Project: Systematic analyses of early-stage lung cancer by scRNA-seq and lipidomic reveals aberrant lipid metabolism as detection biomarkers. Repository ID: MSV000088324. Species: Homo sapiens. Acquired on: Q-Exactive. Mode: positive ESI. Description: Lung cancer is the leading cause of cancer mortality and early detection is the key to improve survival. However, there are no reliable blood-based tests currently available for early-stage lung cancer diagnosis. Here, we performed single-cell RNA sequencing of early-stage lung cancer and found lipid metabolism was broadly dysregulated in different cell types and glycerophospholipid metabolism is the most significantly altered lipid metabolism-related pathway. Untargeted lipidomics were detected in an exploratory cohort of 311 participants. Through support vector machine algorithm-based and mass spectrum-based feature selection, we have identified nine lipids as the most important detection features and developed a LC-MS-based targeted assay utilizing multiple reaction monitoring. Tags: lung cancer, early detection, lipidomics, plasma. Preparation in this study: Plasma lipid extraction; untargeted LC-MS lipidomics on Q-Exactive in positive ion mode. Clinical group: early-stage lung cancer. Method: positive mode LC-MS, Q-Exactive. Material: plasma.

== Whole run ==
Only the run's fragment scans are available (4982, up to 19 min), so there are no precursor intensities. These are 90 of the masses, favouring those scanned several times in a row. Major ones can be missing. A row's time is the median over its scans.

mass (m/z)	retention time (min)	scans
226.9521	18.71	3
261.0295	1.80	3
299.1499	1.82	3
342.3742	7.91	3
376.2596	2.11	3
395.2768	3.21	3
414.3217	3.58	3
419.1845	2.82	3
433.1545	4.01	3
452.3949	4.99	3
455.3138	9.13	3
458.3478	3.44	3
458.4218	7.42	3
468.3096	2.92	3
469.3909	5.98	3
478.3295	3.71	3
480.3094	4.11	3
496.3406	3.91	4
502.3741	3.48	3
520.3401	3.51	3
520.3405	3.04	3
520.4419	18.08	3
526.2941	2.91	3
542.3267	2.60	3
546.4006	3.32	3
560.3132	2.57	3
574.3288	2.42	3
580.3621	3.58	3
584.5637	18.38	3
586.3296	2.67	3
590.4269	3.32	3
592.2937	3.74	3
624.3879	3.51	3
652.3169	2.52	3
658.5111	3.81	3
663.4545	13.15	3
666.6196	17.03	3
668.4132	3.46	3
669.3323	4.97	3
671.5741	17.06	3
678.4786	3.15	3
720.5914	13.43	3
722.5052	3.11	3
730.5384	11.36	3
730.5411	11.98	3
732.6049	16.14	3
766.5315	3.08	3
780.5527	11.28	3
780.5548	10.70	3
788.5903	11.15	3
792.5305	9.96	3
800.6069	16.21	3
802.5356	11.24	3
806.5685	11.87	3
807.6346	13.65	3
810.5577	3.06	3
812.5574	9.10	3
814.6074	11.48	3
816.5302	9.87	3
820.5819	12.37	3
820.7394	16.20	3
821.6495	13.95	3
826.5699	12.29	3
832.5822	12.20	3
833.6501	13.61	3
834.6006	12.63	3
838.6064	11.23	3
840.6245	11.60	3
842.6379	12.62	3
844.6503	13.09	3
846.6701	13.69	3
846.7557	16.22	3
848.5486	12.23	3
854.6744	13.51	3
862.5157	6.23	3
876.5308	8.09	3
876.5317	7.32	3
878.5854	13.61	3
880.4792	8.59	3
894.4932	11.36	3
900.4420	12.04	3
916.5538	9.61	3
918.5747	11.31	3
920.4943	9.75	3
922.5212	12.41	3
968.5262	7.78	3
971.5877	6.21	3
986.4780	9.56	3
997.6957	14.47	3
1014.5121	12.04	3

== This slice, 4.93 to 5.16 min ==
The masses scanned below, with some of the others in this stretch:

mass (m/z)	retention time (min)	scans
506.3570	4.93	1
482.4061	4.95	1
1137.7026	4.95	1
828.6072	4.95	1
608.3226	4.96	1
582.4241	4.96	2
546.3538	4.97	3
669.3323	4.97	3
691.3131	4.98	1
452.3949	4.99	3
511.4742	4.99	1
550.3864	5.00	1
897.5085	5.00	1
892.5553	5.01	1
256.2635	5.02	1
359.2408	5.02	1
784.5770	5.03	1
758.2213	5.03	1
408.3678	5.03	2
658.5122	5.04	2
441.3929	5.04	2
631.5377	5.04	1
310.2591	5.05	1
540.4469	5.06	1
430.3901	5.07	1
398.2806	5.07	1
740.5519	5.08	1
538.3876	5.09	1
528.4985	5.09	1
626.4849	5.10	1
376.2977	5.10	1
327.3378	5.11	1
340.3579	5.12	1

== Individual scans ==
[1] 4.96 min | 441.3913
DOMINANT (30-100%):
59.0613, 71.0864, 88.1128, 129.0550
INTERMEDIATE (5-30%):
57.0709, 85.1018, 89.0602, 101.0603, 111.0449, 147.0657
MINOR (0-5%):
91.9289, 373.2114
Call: C27H53O4+; most likely C27H52O4 as [M+H]+. No structure assigned. Estimated probability 0.90.
Chance of each structure for C27H52O4 [M+H]+: CCCCCCCCCCCCCOC(=O)CCCCC(=O)OCCCCCCCC (in silico) (0.14); not listed (0.86)
Peak assignments: 57.0709 C4H9+; 71.0864 C5H11+; 85.1018 C6H13+; 101.0603 C5H9O2+; 111.0449 C6H7O2+; 129.0550 C6H9O3+; 147.0657 C6H11O4+

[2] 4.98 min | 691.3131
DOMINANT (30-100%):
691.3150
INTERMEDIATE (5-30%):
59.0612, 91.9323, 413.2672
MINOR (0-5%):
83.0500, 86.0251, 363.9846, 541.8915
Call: Best ion formula, uncertain: C34H54NaO9P2+. Another ion of the same compound would help confirm this.

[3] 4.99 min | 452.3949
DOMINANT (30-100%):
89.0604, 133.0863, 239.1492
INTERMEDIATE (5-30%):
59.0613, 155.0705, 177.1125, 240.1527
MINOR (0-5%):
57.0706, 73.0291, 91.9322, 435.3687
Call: [M+NH4]+ of C24H50O6; a weak lead is CCCCCCCCCCCCCCOCCOCCOCCOCCOCCO or something close to it. Estimated probability 0.52.
Peak assignments: 57.0706 C4H9+; 73.0291 C3H5O2+; 155.0705 C8H11O3+; 239.1492 C10H23O6+; 435.3687 C24H51O6+ (NH3 lost)

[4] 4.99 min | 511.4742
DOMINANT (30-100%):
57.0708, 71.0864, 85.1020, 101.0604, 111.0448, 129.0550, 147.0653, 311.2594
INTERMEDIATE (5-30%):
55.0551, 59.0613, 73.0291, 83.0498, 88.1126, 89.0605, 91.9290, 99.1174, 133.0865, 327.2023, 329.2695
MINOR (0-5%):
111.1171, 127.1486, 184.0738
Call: Composition C32H63O4+; not identified further. Estimated probability 0.99. Likely class: Fatty Acyls.
Peak assignments: 55.0551 C4H7+; 57.0708 C4H9+; 71.0864 C5H11+; 73.0291 C3H5O2+; 83.0498 C5H7O+; 85.1020 C6H13+; 99.1174 C7H15+; 101.0604 C5H9O2+; 111.0448 C6H7O2+; 111.1171 C8H15+; 127.1486 C9H19+; 129.0550 C6H9O3+; 147.0653 C6H11O4+; 311.2594 C19H35O3+; 329.2695 C19H37O4+ (C13H26 lost)

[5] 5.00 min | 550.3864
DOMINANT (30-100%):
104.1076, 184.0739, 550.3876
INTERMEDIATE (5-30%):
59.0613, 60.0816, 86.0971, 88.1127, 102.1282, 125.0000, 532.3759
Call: [M+H]+ of LPC 20:1, C28H56NO7P (rule-based lipid annotation).
Peak assignments: 60.0816 C3H10N+; 86.0971 C5H12N+; 88.1127 C5H14N+; 102.1282 C6H16N+; 104.1076 C5H14NO+; 125.0000 C2H6O4P+; 184.0739 C5H15NO4P+; 532.3759 C28H55NO6P+ (H2O lost); 550.3876 C28H57NO7P+ precursor

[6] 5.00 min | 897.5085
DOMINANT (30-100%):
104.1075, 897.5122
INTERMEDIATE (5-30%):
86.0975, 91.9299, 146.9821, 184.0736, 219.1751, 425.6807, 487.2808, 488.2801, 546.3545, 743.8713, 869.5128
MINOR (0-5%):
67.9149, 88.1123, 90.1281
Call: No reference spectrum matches. No formula scored well. By mass alone: 104.1075 C5H14NO+, 88.1123 C5H14N+, 86.0975 C5H12N+.

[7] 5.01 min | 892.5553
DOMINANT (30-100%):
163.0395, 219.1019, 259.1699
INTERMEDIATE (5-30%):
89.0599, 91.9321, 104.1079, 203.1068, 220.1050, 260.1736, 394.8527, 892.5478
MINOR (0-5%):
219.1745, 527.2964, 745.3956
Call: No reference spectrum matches. No formula scored well. By mass alone: 104.1079 C5H14NO+, 89.0599 C4H9O2+.

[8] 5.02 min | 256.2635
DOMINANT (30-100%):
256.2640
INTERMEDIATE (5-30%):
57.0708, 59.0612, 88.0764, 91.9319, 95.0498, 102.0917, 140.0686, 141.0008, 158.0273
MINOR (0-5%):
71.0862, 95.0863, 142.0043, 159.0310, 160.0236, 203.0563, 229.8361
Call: C16H34NO+; most likely C16H33NO as [M+H]+. No structure assigned.

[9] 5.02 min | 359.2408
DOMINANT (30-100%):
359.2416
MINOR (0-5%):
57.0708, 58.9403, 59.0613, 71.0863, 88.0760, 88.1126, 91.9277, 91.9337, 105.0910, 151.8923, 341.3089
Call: Composition C17H36NaO6+; not identified further. Another ion of the same compound would help confirm this.

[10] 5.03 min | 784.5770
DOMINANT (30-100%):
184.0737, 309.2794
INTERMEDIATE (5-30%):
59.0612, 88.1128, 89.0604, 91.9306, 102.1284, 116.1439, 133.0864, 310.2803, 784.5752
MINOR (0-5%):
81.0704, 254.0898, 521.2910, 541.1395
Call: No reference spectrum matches. No formula scored well. By mass alone: 116.1439 C7H18N+, 102.1284 C6H16N+, 89.0604 C4H9O2+, 88.1128 C5H14N+, 59.0612 C2H7N2+.

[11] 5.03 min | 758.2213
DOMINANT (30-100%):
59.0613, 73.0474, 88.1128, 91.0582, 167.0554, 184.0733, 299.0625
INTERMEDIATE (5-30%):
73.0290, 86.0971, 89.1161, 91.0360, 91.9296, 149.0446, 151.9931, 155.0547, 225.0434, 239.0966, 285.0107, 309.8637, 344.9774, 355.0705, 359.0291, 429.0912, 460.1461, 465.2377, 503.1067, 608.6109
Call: Likely siloxane background ion. Estimated probability 0.95.

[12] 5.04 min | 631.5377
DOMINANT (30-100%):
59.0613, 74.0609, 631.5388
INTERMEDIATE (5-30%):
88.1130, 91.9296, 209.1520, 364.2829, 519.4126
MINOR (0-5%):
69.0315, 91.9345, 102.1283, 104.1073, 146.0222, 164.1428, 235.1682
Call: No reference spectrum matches. No formula scored well. By mass alone: 104.1073 C5H14NO+, 102.1283 C6H16N+, 88.1130 C5H14N+, 74.0609 C3H8NO+, 59.0613 C2H7N2+.

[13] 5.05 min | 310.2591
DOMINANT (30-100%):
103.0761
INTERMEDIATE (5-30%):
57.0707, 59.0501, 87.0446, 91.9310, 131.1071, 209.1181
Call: C15H36NO5+; most likely C15H32O5 as [M+NH4]+. No structure assigned. Estimated probability 0.97. Likely class: Organooxygen compounds.
Chance of each structure for C15H32O5 [M+NH4]+: CCCCOCCOCCOCOCCOCCCC (in silico) (0.19); not listed (0.81)
Peak assignments: 57.0707 C4H9+; 59.0501 C3H7O+; 87.0446 C4H7O2+; 103.0761 C5H11O2+; 131.1071 C7H15O2+

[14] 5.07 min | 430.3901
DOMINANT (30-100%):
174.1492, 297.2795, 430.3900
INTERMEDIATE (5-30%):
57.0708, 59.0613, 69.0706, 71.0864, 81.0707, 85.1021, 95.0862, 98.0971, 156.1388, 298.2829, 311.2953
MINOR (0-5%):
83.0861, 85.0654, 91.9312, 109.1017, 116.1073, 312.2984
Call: C25H52NO4+; most likely C25H51NO4 as [M+H]+. No structure assigned. Estimated probability 0.90.
Chance of each structure for C25H51NO4 [M+H]+: CCCCCCCCCCCCCCCC(=O)OC(C)CN(CC(C)O)CC(C)O (in silico) (0.13); not listed (0.87)
Peak assignments: 57.0708 C4H9+; 69.0706 C5H9+; 71.0864 C5H11+; 81.0707 C6H9+; 83.0861 C6H11+; 85.0654 C5H9O+; 85.1021 C6H13+; 95.0862 C7H11+; 98.0971 C6H12N+; 109.1017 C8H13+; 116.1073 C6H14NO+; 156.1388 C9H18NO+; 174.1492 C9H20NO2+; 297.2795 C19H37O2+ (C6H15NO2 lost); 311.2953 C20H39O2+ (C5H13NO2 lost); 430.3900 C25H52NO4+ precursor

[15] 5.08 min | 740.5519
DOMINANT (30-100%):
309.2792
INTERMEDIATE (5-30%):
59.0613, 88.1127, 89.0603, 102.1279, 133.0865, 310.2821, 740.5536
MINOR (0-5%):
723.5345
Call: C38H78NO12+; most likely C38H74O12 as [M+NH4]+. No structure assigned. Estimated probability 0.98. Likely class: Fatty Acyls.
Chance of each structure for C38H74O12 [M+NH4]+: CCCCCCCCC=CCCCCCCCC(=O)OCCOCCOCCOCCOCCOCCOCCOCCOCCOCCO (in silico) (0.20); not listed (0.80)
Peak assignments: 89.0603 C4H9O2+; 133.0865 C6H13O3+; 309.2792 C20H37O2+; 723.5345 C38H75O12+ (NH3 lost); 740.5536 C38H78NO12+ precursor

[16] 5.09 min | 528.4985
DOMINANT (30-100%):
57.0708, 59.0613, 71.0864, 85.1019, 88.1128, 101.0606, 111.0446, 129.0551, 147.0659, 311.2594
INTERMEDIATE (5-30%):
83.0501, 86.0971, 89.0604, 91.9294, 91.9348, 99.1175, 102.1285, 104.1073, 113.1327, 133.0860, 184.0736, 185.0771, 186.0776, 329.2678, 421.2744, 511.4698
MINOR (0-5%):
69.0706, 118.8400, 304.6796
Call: Composition C32H66NO4+; not identified further. Estimated probability 0.95.
Peak assignments: 57.0708 C4H9+; 69.0706 C5H9+; 71.0864 C5H11+; 83.0501 C5H7O+; 85.1019 C6H13+; 99.1175 C7H15+; 101.0606 C5H9O2+; 111.0446 C6H7O2+; 113.1327 C8H17+; 129.0551 C6H9O3+; 147.0659 C6H11O4+

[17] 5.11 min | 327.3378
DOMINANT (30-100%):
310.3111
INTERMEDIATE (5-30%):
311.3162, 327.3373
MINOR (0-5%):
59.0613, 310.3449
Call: C20H43N2O+; most likely C20H42N2O as [M+H]+. No structure assigned. Estimated probability 0.98.
Chance of each structure for C20H42N2O [M+H]+: N-(2-aminoethyl)octadecanamide, CCCCCCCCCCCCCCCCCC(=O)NCCN (0.46); not listed (0.54)
Peak assignments: 59.0613 C2H7N2+; 310.3111 C20H40NO+ (NH3 lost); 327.3373 C20H43N2O+ precursor

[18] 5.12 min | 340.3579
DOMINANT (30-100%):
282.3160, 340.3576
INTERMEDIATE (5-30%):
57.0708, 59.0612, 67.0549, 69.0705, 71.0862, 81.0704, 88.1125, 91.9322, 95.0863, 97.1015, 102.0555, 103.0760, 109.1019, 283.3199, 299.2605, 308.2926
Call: C22H46NO+; most likely C22H45NO as [M+H]+. No structure assigned. Estimated probability 0.94.
Peak assignments: 57.0708 C4H9+; 67.0549 C5H7+; 69.0705 C5H9+; 71.0862 C5H11+; 81.0704 C6H9+; 88.1125 C5H14N+; 95.0863 C7H11+; 97.1015 C7H13+; 109.1019 C8H13+; 282.3160 C19H40N+ (C3H6O lost); 340.3576 C22H46NO+ precursor

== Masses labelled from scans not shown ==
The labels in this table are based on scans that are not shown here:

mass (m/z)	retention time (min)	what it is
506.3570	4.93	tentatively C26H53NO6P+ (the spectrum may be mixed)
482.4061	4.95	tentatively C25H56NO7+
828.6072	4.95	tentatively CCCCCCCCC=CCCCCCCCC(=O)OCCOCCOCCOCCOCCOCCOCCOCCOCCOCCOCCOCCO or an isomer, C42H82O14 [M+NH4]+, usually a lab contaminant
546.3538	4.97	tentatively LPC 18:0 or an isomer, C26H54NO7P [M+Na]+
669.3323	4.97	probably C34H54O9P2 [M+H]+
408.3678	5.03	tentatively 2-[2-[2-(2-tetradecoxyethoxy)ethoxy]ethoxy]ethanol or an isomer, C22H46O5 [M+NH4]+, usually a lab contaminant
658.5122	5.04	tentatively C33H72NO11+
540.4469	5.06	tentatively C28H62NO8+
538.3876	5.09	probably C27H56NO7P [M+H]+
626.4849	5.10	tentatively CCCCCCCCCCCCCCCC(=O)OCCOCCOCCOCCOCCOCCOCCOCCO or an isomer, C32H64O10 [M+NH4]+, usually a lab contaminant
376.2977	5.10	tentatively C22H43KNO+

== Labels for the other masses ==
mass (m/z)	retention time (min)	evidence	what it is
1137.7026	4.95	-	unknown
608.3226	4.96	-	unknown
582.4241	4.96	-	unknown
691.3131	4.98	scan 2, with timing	probably [M+Na]+ of the molecule that gives 669.3323 (C34H54O9P2)
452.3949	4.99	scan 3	tentatively CCCCCCCCCCCCCCOCCOCCOCCOCCOCCO or an isomer, C24H50O6 [M+NH4]+, usually a lab contaminant
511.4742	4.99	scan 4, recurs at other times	C32H63O4+ (perhaps background, or a peak's tail)
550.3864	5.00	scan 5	LPC 20:1, C28H56NO7P [M+H]+
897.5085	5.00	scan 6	unknown
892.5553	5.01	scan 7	unknown
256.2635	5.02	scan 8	probably C16H33NO [M+H]+
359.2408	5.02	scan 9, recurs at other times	probably C17H36NaO6+ (perhaps background, or a peak's tail)
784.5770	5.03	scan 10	unknown
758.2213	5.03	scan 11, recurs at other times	probably a siloxane background ion (perhaps background, or a peak's tail)
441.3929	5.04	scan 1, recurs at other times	probably C27H52O4 [M+H]+ (perhaps background, or a peak's tail)
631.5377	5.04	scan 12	unknown
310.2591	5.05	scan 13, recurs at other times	probably C15H32O5 [M+NH4]+ (perhaps background, or a peak's tail)
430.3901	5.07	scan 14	probably C25H51NO4 [M+H]+
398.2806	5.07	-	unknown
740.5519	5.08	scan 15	probably C38H74O12 [M+NH4]+
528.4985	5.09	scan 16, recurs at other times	C32H66NO4+ (perhaps background, or a peak's tail)
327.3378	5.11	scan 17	probably C20H42N2O [M+H]+
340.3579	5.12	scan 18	probably C22H45NO [M+H]+

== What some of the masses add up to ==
- At 4.97 min, 2 masses probably come from one molecule, C34H54O9P2: 669.3323 [M+H]+ and 691.3131 [M+Na]+.